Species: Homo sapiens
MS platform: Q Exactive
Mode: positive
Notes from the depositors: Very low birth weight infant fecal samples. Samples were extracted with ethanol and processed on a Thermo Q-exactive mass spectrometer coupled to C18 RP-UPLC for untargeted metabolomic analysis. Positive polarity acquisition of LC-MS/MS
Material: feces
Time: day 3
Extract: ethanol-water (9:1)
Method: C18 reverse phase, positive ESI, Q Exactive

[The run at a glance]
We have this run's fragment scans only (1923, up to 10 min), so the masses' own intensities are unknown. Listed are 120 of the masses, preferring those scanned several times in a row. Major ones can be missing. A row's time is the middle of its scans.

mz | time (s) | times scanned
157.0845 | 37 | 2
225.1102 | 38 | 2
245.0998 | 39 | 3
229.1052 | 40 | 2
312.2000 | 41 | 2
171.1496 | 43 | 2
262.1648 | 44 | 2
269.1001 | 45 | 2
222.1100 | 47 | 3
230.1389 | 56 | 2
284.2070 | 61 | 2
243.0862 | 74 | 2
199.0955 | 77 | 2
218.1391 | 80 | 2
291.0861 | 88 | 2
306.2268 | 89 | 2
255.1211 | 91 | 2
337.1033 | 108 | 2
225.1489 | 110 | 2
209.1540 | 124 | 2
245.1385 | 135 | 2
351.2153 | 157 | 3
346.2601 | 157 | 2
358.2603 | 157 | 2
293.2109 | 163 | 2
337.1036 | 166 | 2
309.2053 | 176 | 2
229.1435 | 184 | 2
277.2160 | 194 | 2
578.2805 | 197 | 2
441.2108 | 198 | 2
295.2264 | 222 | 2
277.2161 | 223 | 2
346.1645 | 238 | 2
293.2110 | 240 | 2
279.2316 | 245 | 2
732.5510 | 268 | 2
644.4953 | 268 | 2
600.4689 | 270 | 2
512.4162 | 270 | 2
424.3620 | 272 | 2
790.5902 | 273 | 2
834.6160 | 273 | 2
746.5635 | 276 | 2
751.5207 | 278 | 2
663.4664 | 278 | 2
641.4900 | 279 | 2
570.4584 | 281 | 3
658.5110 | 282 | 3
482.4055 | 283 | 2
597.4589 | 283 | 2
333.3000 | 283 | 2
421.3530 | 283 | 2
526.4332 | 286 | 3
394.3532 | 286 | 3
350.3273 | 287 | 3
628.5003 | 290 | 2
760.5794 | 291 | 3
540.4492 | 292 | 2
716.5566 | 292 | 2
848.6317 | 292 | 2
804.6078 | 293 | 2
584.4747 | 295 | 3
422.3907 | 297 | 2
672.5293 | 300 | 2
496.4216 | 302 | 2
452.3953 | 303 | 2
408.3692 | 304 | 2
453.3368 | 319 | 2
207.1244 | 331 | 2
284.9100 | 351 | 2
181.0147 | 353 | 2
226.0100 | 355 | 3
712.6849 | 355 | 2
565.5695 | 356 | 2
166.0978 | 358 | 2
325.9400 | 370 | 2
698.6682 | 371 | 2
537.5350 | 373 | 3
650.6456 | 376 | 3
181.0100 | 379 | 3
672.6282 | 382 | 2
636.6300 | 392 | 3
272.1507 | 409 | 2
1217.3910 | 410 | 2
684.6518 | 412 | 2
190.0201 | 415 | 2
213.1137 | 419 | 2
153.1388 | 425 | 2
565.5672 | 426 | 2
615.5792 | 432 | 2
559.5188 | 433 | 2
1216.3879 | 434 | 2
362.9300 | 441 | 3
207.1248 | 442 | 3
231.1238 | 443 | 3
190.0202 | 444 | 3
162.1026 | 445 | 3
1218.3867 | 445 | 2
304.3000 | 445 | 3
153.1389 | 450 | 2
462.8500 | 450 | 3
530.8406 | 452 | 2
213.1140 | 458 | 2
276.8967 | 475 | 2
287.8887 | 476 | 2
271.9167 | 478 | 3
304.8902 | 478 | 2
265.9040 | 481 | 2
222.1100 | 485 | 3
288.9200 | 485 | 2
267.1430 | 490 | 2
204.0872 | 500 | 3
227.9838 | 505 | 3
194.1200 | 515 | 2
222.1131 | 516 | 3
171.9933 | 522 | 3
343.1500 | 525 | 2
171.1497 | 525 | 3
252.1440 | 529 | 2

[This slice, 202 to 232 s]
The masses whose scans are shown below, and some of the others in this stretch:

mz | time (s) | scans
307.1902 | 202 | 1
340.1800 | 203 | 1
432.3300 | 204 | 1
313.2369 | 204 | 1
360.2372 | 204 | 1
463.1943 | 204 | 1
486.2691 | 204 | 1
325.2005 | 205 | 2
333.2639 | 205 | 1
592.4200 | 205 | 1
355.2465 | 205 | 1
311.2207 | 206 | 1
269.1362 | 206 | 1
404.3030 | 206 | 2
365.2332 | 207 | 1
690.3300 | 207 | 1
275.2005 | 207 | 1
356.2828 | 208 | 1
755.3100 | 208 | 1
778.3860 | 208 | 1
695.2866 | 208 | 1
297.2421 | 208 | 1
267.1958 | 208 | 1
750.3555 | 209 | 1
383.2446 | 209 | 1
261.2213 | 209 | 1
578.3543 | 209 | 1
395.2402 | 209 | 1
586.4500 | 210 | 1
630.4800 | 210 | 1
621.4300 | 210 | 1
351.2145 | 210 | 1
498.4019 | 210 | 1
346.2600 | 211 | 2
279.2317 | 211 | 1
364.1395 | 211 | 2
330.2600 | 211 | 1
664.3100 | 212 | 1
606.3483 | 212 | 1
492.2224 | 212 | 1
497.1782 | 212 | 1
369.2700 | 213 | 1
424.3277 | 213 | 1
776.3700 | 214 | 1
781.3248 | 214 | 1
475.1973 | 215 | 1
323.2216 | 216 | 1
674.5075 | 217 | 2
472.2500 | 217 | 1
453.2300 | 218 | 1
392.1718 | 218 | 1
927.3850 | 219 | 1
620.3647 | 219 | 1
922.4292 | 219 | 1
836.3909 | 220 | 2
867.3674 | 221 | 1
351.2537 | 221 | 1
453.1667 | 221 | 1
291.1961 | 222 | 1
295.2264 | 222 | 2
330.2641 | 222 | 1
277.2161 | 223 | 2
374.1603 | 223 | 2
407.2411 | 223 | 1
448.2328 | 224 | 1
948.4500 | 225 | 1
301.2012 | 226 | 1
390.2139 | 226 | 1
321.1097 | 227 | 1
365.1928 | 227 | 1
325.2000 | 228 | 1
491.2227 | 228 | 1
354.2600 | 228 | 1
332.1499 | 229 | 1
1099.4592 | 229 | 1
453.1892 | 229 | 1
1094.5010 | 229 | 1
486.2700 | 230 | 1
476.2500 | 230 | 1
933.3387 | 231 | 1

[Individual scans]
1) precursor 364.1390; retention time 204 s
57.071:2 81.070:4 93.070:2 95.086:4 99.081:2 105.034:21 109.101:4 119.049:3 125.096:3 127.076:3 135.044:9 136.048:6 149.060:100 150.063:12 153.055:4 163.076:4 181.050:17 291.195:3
C18H22NO7+; most likely C18H18O7 as [M+NH4]+. No structure assigned.
Fragment ions:
- 105.034: C7H5O+
- 109.101: C8H13+
- 135.044: C8H7O2+
- 149.060: C9H9O2+
- 153.055: C8H9O3+
- 181.050: C9H9O4+

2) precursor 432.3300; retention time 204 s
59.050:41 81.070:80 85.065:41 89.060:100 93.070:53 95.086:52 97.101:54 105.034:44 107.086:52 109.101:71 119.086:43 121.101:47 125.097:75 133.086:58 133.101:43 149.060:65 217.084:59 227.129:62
Fragments with one fitting formula: 133.101 C10H13+, 121.101 C9H13+, 119.086 C9H11+, 109.101 C8H13+, 107.086 C8H11+, 97.101 C7H13+, 95.086 C7H11+, 93.070 C7H9+, 89.060 C4H9O2+, 81.070 C6H9+, 59.050 C3H7O+. Tentative formulas, best first: C23H46NO6+, score 0.17.

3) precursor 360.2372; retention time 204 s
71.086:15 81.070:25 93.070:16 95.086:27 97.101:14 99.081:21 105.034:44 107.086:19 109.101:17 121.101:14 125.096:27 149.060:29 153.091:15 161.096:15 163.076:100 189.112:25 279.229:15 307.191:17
C18H34NO6+; most likely C18H30O6 as [M+NH4]+. No structure assigned. This scan alone may not settle the call.
Fragment ions:
- 71.086: C5H11+
- 81.070: C6H9+
- 93.070: C7H9+
- 95.086: C7H11+
- 97.101: C7H13+
- 99.081: C6H11O+
- 105.034: C7H5O+
- 107.086: C8H11+
- 109.101: C8H13+
- 121.101: C9H13+
- 125.096: C8H13O+
- 149.060: C9H9O2+
- 153.091: C9H13O2+
- 161.096: C11H13O+
- 163.076: C10H11O2+
- 189.112: C9H17O4+
- 307.191: C18H27O4+ (loss of 2 H2O + NH3)

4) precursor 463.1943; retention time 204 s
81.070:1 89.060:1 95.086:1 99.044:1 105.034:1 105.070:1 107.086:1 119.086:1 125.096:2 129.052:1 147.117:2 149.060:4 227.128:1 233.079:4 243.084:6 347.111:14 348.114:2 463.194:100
C22H32NaO9+; most likely C22H32O9 as [M+Na]+. No structure assigned. This scan alone may not settle the call.
Fragment ions:
- 81.070: C6H9+
- 89.060: C4H9O2+
- 95.086: C7H11+
- 99.044: C5H7O2+
- 105.034: C7H5O+
- 105.070: C8H9+
- 107.086: C8H11+
- 119.086: C9H11+
- 125.096: C8H13O+
- 129.052: C4H10NaO3+
- 147.117: C11H15+
- 149.060: C9H9O2+
- 227.128: C12H19O4+
- 233.079: C11H14NaO4+
- 243.084: C9H16NaO6+
- 347.111: C16H20NaO7+
- 463.194: C22H32NaO9+ precursor

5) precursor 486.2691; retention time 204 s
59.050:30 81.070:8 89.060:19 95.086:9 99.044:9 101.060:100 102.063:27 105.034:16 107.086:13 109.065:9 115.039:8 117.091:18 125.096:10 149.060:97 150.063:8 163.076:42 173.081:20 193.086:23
Fragments with one fitting formula: 115.039 C5H7O3+, 107.086 C8H11+, 95.086 C7H11+, 89.060 C4H9O2+, 81.070 C6H9+, 59.050 C3H7O+. Tentative formulas, best first: C24H40NO9+, score 0.40.

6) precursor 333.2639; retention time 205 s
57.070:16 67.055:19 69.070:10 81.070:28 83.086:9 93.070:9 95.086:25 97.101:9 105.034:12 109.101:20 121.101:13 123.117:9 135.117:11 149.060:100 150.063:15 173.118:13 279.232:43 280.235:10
Composition C18H37O5+; not identified further.
Fragment ions:
- 57.070: C4H9+
- 67.055: C5H7+
- 69.070: C5H9+
- 81.070: C6H9+
- 83.086: C6H11+
- 93.070: C7H9+
- 95.086: C7H11+
- 97.101: C7H13+
- 105.034: C7H5O+
- 109.101: C8H13+
- 121.101: C9H13+
- 123.117: C9H15+
- 135.117: C10H15+
- 173.118: C9H17O3+
- 279.232: C18H31O2+ (loss of 3 H2O)

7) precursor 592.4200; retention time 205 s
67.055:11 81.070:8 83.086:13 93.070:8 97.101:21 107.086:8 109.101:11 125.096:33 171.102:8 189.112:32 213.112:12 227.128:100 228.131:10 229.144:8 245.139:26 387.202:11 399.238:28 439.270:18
Tentative formulas, best first: C34H58NO7+, score 0.52; C32H59NNaO7+, score 0.09. Assuming C34H58NO7+: fragments: 439.270 C24H39O7+, 399.238 C21H35O7+, 245.139 C12H21O5+, 229.144 C12H21O4+, 227.128 C12H19O4+, 213.112 C11H17O4+, 189.112 C9H17O4+, 171.102 C9H15O3+, 125.096 C8H13O+, 109.101 C8H13+, 107.086 C8H11+, 97.101 C7H13+, 93.070 C7H9+, 83.086 C6H11+, 81.070 C6H9+, 67.055 C5H7+.

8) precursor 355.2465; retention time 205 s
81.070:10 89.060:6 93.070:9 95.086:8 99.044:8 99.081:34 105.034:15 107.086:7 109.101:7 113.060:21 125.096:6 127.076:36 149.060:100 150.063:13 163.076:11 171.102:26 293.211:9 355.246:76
Best ion formula, uncertain: C20H35O5+. This scan alone may not settle the call.
Fragment ions:
- 81.070: C6H9+
- 93.070: C7H9+
- 95.086: C7H11+
- 99.044: C5H7O2+
- 99.081: C6H11O+
- 105.034: C7H5O+
- 107.086: C8H11+
- 109.101: C8H13+
- 113.060: C6H9O2+
- 125.096: C8H13O+
- 127.076: C7H11O2+
- 149.060: C9H9O2+
- 163.076: C10H11O2+
- 171.102: C9H15O3+
- 293.211: C18H29O3+ (loss of C2H6O2)
- 355.246: C20H35O5+ precursor

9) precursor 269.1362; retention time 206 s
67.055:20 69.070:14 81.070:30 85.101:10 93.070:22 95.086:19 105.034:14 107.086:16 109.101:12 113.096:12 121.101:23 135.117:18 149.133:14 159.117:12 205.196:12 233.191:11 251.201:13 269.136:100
Best ion formula, uncertain: C12H22NaO5+. The call may need more than this one scan.
Fragment ions:
- 67.055: C5H7+
- 69.070: C5H9+
- 81.070: C6H9+
- 85.101: C6H13+
- 93.070: C7H9+
- 95.086: C7H11+
- 105.034: C7H5O+
- 107.086: C8H11+
- 109.101: C8H13+
- 113.096: C7H13O+
- 121.101: C9H13+
- 135.117: C10H15+
- 149.133: C11H17+
- 269.136: C12H22NaO5+ precursor

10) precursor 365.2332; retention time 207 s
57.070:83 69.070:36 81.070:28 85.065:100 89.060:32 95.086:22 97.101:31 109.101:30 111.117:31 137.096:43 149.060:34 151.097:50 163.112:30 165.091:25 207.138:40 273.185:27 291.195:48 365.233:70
Composition C21H33O5+; not identified further. This scan alone may not settle the call.
Fragment ions:
- 57.070: C4H9+
- 69.070: C5H9+
- 81.070: C6H9+
- 85.065: C5H9O+
- 95.086: C7H11+
- 97.101: C7H13+
- 109.101: C8H13+
- 111.117: C8H15+
- 137.096: C9H13O+
- 149.060: C9H9O2+
- 151.097: C6H15O4+
- 163.112: C11H15O+
- 165.091: C10H13O2+
- 207.138: C13H19O2+
- 273.185: C18H25O2+ (loss of C3H8O3)
- 291.195: C18H27O3+ (loss of C3H6O2)
- 365.233: C21H33O5+ precursor

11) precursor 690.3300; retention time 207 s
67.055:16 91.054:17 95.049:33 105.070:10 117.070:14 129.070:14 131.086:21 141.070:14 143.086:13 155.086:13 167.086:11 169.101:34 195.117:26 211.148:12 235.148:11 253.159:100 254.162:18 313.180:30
C32H52NO15+; most likely C32H48O15 as [M+NH4]+. No structure assigned.
Fragment ions:
- 67.055: C5H7+
- 91.054: C7H7+
- 95.049: C6H7O+
- 105.070: C8H9+
- 117.070: C9H9+
- 129.070: C10H9+
- 131.086: C10H11+
- 141.070: C11H9+
- 143.086: C11H11+
- 155.086: C12H11+
- 167.086: C13H11+
- 169.101: C13H13+
- 195.117: C15H15+
- 211.148: C16H19+
- 235.148: C18H19+
- 253.159: C18H21O+
- 313.180: C20H25O3+

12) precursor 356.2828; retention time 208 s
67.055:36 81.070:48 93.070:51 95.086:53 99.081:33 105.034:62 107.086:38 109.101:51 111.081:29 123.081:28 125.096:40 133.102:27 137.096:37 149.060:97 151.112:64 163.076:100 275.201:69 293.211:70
Best ion formula, uncertain: C20H38NO4+.
Fragment ions:
- 67.055: C5H7+
- 81.070: C6H9+
- 93.070: C7H9+
- 95.086: C7H11+
- 99.081: C6H11O+
- 105.034: C7H5O+
- 107.086: C8H11+
- 109.101: C8H13+
- 111.081: C7H11O+
- 123.081: C8H11O+
- 125.096: C8H13O+
- 133.102: C10H13+
- 137.096: C9H13O+
- 149.060: C9H9O2+
- 151.112: C10H15O+
- 163.076: C10H11O2+
- 275.201: C18H27O2+
- 293.211: C18H29O3+

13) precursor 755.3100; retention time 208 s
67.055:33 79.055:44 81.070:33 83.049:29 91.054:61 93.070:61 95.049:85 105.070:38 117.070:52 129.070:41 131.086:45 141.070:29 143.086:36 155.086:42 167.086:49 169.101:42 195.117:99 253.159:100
Best ion formula, uncertain: C34H52NaO17+. This ion alone may not settle the call.
Fragment ions:
- 67.055: C5H7+
- 79.055: C6H7+
- 81.070: C6H9+
- 83.049: C5H7O+
- 91.054: C7H7+
- 93.070: C7H9+
- 95.049: C6H7O+
- 105.070: C8H9+
- 117.070: C9H9+
- 129.070: C10H9+
- 131.086: C10H11+
- 141.070: C11H9+
- 143.086: C11H11+
- 155.086: C12H11+
- 167.086: C13H11+
- 169.101: C13H13+
- 195.117: C15H15+
- 253.159: C18H21O+

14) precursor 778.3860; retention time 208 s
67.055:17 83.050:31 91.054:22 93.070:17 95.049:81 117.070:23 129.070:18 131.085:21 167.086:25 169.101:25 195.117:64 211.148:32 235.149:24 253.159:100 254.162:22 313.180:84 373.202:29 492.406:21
Fragments with one fitting formula: 169.101 C13H13+, 131.085 C10H11+, 129.070 C10H9+, 117.070 C9H9+, 93.070 C7H9+, 91.054 C7H7+, 67.055 C5H7+.

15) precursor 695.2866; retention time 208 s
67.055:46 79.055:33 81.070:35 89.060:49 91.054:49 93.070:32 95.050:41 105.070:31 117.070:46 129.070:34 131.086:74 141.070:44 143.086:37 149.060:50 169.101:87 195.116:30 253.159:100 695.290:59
Appears at about the same time as scan 11, and together they fit one molecule, C32H48O15, as [M+NH4]+ there and [M+Na]+ here. The ion is then C32H48NaO15+.
Fragment ions:
- 67.055: C5H7+
- 79.055: C6H7+
- 81.070: C6H9+
- 89.060: C4H9O2+
- 91.054: C7H7+
- 93.070: C7H9+
- 95.050: C6H7O+
- 105.070: C8H9+
- 117.070: C9H9+
- 129.070: C10H9+
- 131.086: C10H11+
- 141.070: C11H9+
- 143.086: C11H11+
- 149.060: C9H9O2+
- 169.101: C13H13+
- 195.116: C15H15+
- 253.159: C18H21O+
- 695.290: C32H48NaO15+ precursor

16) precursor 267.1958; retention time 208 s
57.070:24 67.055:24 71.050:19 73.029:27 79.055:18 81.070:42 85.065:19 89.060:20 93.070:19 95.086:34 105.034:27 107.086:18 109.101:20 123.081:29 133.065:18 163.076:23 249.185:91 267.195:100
C16H27O3+; most likely C16H26O3 as [M+H]+. No structure assigned.
Fragment ions:
- 57.070: C4H9+
- 67.055: C5H7+
- 71.050: C4H7O+
- 73.029: C3H5O2+
- 79.055: C6H7+
- 81.070: C6H9+
- 85.065: C5H9O+
- 93.070: C7H9+
- 95.086: C7H11+
- 105.034: C7H5O+
- 107.086: C8H11+
- 109.101: C8H13+
- 123.081: C8H11O+
- 133.065: C9H9O+
- 249.185: C16H25O2+ (loss of H2O)
- 267.195: C16H27O3+ precursor

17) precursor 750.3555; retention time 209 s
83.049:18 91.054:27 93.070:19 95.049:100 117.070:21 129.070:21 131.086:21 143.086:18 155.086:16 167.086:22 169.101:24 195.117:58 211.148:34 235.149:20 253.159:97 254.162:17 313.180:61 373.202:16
C34H56NO17+; most likely C34H52O17 as [M+NH4]+. No structure assigned.
Fragment ions:
- 83.049: C5H7O+
- 91.054: C7H7+
- 93.070: C7H9+
- 95.049: C6H7O+
- 117.070: C9H9+
- 129.070: C10H9+
- 131.086: C10H11+
- 143.086: C11H11+
- 155.086: C12H11+
- 167.086: C13H11+
- 169.101: C13H13+
- 195.117: C15H15+
- 211.148: C16H19+
- 235.149: C18H19+
- 253.159: C18H21O+
- 313.180: C20H25O3+
- 373.202: C22H29O5+

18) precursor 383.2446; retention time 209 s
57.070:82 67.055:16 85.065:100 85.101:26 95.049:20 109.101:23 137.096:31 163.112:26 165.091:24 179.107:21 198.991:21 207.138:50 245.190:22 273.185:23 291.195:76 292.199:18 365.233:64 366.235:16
Tentatively the lipid MG 18:4;O2 (C21H34O6, [M+H]+).
Fragment ions:
- 57.070: C4H9+
- 67.055: C5H7+
- 85.065: C5H9O+
- 85.101: C6H13+
- 95.049: C6H7O+
- 109.101: C8H13+
- 137.096: C9H13O+
- 163.112: C11H15O+
- 165.091: C10H13O2+
- 179.107: C11H15O2+
- 207.138: C13H19O2+
- 245.190: C17H25O+
- 273.185: C18H25O2+
- 291.195: C18H27O3+ (loss of C3H8O3)
- 365.233: C21H33O5+ (loss of H2O)

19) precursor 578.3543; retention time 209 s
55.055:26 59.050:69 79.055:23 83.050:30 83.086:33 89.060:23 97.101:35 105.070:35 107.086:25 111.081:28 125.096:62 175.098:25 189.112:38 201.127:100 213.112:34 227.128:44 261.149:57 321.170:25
Best ion formula, uncertain: C28H52NO11+.
Fragment ions:
- 55.055: C4H7+
- 59.050: C3H7O+
- 79.055: C6H7+
- 83.050: C5H7O+
- 83.086: C6H11+
- 89.060: C4H9O2+
- 97.101: C7H13+
- 105.070: C8H9+
- 107.086: C8H11+
- 111.081: C7H11O+
- 125.096: C8H13O+
- 175.098: C8H15O4+
- 189.112: C9H17O4+
- 201.127: C14H17O+
- 213.112: C11H17O4+
- 227.128: C12H19O4+
- 261.149: C16H21O3+

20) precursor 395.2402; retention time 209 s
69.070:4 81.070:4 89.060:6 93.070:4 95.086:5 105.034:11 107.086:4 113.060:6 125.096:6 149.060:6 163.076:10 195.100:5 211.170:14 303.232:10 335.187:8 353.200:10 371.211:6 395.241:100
Best ion formula, uncertain: C22H35O6+. This scan alone may not settle the call.
Fragment ions:
- 69.070: C5H9+
- 81.070: C6H9+
- 93.070: C7H9+
- 95.086: C7H11+
- 105.034: C7H5O+
- 107.086: C8H11+
- 113.060: C6H9O2+
- 125.096: C8H13O+
- 149.060: C9H9O2+
- 163.076: C10H11O2+
- 211.170: C13H23O2+
- 303.232: C20H31O2+ (loss of C2H4O4)
- 335.187: C19H27O5+ (loss of C3H8O)
- 395.241: C22H35O6+ precursor

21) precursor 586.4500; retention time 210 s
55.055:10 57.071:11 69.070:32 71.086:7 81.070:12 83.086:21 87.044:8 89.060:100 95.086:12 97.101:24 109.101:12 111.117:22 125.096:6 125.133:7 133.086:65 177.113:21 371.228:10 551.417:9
C29H64NO10+; most likely C29H60O10 as [M+NH4]+. No structure assigned.
Structure candidates for C29H60O10 [M+NH4]+, most likely first:
- CCCCCCCCCCCC(O)COCCOCCOCCOCCOCCOCCOCCOCCO (in silico): 11%
- CCCCCCCCCCCOCCOCCOCCOCCOCCOCCOCCOCCOCCO: 5%
- something else: 84%
Fragment ions:
- 55.055: C4H7+
- 57.071: C4H9+
- 69.070: C5H9+
- 71.086: C5H11+
- 81.070: C6H9+
- 83.086: C6H11+
- 87.044: C4H7O2+
- 89.060: C4H9O2+
- 95.086: C7H11+
- 97.101: C7H13+
- 109.101: C8H13+
- 111.117: C8H15+
- 125.096: C8H13O+
- 125.133: C9H17+
- 133.086: C6H13O3+
- 177.113: C8H17O4+
- 371.228: C16H35O9+
- 551.417: C29H59O9+ (loss of H2O + NH3)

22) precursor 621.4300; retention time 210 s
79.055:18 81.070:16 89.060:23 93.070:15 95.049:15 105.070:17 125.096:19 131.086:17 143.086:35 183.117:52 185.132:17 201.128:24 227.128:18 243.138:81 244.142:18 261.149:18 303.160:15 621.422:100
Fragments with one fitting formula: 143.086 C11H11+, 131.086 C10H11+, 105.070 C8H9+, 93.070 C7H9+, 89.060 C4H9O2+, 81.070 C6H9+, 79.055 C6H7+.

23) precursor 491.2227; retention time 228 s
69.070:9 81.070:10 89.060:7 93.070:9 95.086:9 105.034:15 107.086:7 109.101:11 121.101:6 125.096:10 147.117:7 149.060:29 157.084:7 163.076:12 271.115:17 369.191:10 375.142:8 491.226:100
C24H36NaO9+; most likely C24H36O9 as [M+Na]+. No structure assigned. This scan alone may not settle the call.
Fragment ions:
- 69.070: C5H9+
- 81.070: C6H9+
- 89.060: C4H9O2+
- 93.070: C7H9+
- 95.086: C7H11+
- 105.034: C7H5O+
- 107.086: C8H11+
- 109.101: C8H13+
- 121.101: C9H13+
- 125.096: C8H13O+
- 147.117: C11H15+
- 149.060: C9H9O2+
- 157.084: C6H14NaO3+
- 163.076: C10H11O2+
- 271.115: C11H20NaO6+
- 375.142: C18H24NaO7+
- 491.226: C24H36NaO9+ precursor

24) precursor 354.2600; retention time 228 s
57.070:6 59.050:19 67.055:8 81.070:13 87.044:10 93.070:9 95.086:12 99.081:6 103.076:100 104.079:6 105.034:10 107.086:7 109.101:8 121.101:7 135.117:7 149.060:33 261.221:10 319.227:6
Fragments with one fitting formula: 135.117 C10H15+, 121.101 C9H13+, 109.101 C8H13+, 107.086 C8H11+, 95.086 C7H11+, 93.070 C7H9+, 87.044 C4H7O2+, 81.070 C6H9+, 67.055 C5H7+, 59.050 C3H7O+, 57.070 C4H9+.

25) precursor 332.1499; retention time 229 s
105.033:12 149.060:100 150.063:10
Tentatively Diethylene glycol dibenzoate, O=C(OCCOCCOC(=O)c1ccccc1)c1ccccc1 (C18H18O5, [M+NH4]+).
Structure candidates for C18H18O5 [M+NH4]+, most likely first:
- Diethylene glycol dibenzoate, O=C(OCCOCCOC(=O)c1ccccc1)c1ccccc1: 70%
- something else: 30%
Fragment ions:
- 105.033: C7H5O+
- 149.060: C9H9O2+

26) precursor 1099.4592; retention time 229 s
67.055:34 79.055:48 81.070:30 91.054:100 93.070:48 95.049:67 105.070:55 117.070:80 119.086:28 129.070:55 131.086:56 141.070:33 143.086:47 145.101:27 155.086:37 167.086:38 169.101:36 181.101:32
Fragments with one fitting formula: 169.101 C13H13+, 155.086 C12H11+, 145.101 C11H13+, 143.086 C11H11+, 141.070 C11H9+, 131.086 C10H11+, 129.070 C10H9+, 119.086 C9H11+, 117.070 C9H9+, 105.070 C8H9+, 93.070 C7H9+, 91.054 C7H7+, 81.070 C6H9+, 79.055 C6H7+, 67.055 C5H7+.

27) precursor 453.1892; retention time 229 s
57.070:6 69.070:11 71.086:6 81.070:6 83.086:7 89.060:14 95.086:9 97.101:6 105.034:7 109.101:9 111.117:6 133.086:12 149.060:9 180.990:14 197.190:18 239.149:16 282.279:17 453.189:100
Fragments with one fitting formula: 111.117 C8H15+, 109.101 C8H13+, 97.101 C7H13+, 95.086 C7H11+, 89.060 C4H9O2+, 83.086 C6H11+, 81.070 C6H9+, 71.086 C5H11+, 69.070 C5H9+, 57.070 C4H9+.

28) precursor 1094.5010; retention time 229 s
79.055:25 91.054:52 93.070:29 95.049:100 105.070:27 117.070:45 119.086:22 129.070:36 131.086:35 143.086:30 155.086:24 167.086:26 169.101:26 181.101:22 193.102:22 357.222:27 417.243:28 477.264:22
Fragments with one fitting formula: 169.101 C13H13+, 155.086 C12H11+, 143.086 C11H11+, 131.086 C10H11+, 129.070 C10H9+, 119.086 C9H11+, 117.070 C9H9+, 105.070 C8H9+, 93.070 C7H9+, 91.054 C7H7+, 79.055 C6H7+.

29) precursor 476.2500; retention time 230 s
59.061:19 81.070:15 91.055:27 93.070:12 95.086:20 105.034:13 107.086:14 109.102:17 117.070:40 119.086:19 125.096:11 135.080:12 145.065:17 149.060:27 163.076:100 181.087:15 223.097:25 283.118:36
Best ion formula, uncertain: C22H38NO10+.
Fragment ions:
- 81.070: C6H9+
- 91.055: C7H7+
- 93.070: C7H9+
- 95.086: C7H11+
- 105.034: C7H5O+
- 107.086: C8H11+
- 109.102: C8H13+
- 117.070: C9H9+
- 119.086: C9H11+
- 125.096: C8H13O+
- 135.080: C9H11O+
- 145.065: C10H9O+
- 149.060: C9H9O2+
- 163.076: C10H11O2+
- 181.087: C10H13O3+
- 223.097: C12H15O4+
- 283.118: C14H19O6+

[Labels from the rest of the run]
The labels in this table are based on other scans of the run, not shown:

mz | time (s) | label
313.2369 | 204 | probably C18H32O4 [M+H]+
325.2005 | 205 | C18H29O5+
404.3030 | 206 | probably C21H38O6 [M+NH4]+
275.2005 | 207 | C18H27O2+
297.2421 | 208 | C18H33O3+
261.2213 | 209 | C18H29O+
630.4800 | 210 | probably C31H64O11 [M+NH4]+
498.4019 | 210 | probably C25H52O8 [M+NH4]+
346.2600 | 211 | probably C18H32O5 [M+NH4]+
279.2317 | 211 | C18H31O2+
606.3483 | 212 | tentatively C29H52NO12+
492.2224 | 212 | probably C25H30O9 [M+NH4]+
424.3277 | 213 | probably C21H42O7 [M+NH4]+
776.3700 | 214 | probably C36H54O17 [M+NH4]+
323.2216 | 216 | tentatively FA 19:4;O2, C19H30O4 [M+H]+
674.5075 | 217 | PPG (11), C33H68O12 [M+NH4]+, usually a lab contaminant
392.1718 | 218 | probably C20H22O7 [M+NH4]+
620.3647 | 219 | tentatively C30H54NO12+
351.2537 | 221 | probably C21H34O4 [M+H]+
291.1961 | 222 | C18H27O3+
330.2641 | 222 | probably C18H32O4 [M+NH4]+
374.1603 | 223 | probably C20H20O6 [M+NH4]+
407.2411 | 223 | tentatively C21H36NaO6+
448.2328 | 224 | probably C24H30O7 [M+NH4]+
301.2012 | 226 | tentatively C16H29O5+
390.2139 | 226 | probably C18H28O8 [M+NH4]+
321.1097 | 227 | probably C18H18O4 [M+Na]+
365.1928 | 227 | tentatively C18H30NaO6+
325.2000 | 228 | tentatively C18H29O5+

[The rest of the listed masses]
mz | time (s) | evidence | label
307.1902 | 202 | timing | probably [M+H-2H2O]+ of the molecule that gives 360.2372 (C18H30O6)
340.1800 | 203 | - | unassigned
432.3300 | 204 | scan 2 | unassigned
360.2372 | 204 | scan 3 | probably C18H30O6 [M+NH4]+
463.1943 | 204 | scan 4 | probably C22H32O9 [M+Na]+
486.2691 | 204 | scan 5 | unassigned
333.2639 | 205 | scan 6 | C18H37O5+
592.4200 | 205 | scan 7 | unassigned
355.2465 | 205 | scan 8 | tentatively C20H35O5+
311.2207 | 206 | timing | probably [M+H-H2O]+ of the molecule that gives 346.2600 (C18H32O5)
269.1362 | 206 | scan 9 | tentatively C12H22NaO5+
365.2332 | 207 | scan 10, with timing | probably [M+H-H2O]+ of the molecule that gives 383.2446 (tentatively MG 18:4;O2)
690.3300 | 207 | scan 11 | probably C32H48O15 [M+NH4]+
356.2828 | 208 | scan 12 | tentatively C20H38NO4+
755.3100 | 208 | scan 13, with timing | probably [M+Na]+ of the molecule that gives 750.3555 (C34H52O17)
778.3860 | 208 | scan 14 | unassigned
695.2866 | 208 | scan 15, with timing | probably [M+Na]+ of the molecule that gives 690.3300 (C32H48O15)
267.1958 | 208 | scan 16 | probably C16H26O3 [M+H]+
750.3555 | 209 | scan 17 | probably C34H52O17 [M+NH4]+
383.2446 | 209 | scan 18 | tentatively MG 18:4;O2, C21H34O6 [M+H]+
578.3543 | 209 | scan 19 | tentatively C28H52NO11+
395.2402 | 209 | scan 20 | tentatively C22H35O6+
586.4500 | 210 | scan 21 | probably C29H60O10 [M+NH4]+
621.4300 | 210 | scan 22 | unassigned
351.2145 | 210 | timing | probably [M+Na]+ of the molecule that gives 346.2600 (C18H32O5)
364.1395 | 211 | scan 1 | probably C18H18O7 [M+NH4]+
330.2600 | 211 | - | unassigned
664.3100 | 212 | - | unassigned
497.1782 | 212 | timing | probably [M+Na]+ of the molecule that gives 492.2224 (C25H30O9)
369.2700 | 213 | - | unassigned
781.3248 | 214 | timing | probably [M+Na]+ of the molecule that gives 776.3700 (C36H54O17)
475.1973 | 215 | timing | probably [M+H]+ of the molecule that gives 492.2224 (C25H30O9)
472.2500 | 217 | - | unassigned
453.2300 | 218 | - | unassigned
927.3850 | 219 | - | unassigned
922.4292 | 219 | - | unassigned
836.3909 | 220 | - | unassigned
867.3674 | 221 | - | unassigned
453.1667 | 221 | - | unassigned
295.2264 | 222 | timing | probably [M+H-H2O]+ of the molecule that gives 330.2641 (C18H32O4)
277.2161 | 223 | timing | probably [M+H-2H2O]+ of the molecule that gives 330.2641 (C18H32O4)
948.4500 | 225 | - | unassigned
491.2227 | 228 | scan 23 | probably C24H36O9 [M+Na]+
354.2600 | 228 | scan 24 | unassigned
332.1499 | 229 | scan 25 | tentatively Diethylene glycol dibenzoate, C18H18O5 [M+NH4]+, usually a lab contaminant
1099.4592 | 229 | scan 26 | unassigned
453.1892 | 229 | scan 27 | unassigned
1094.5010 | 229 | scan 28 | unassigned
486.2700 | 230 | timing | probably [M+NH4]+ of the molecule that gives 491.2227 (C24H36O9)
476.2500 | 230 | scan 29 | tentatively C22H38NO10+
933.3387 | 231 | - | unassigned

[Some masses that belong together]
- At 204 s, 2 masses probably come from one molecule, C18H30O6: 360.2372 [M+NH4]+ and 307.1902 [M+H-2H2O]+.
- At 207 s, 2 masses probably come from one molecule, C32H48O15: 690.3300 [M+NH4]+ and 695.2866 [M+Na]+.
- At 209 s, 2 masses probably come from one molecule, C34H52O17: 750.3555 [M+NH4]+ and 755.3100 [M+Na]+.
- At 209 s, 2 masses probably come from one molecule, tentatively MG 18:4;O2 (C21H34O6): 383.2446 [M+H]+ and 365.2332 [M+H-H2O]+.
- At 211 s, 3 masses probably come from one molecule, C18H32O5: 346.2600 [M+NH4]+, 351.2145 [M+Na]+ and 311.2207 [M+H-H2O]+.
- At 212 s, 3 masses probably come from one molecule, C25H30O9: 492.2224 [M+NH4]+, 475.1973 [M+H]+ and 497.1782 [M+Na]+.
- At 214 s, 2 masses probably come from one molecule, C36H54O17: 776.3700 [M+NH4]+ and 781.3248 [M+Na]+.
- At 222 s, 3 masses probably come from one molecule, C18H32O4: 330.2641 [M+NH4]+, 295.2264 [M+H-H2O]+ and 277.2161 [M+H-2H2O]+.
- At 228 s, 2 masses probably come from one molecule, C24H36O9: 491.2227 [M+Na]+ and 486.2700 [M+NH4]+.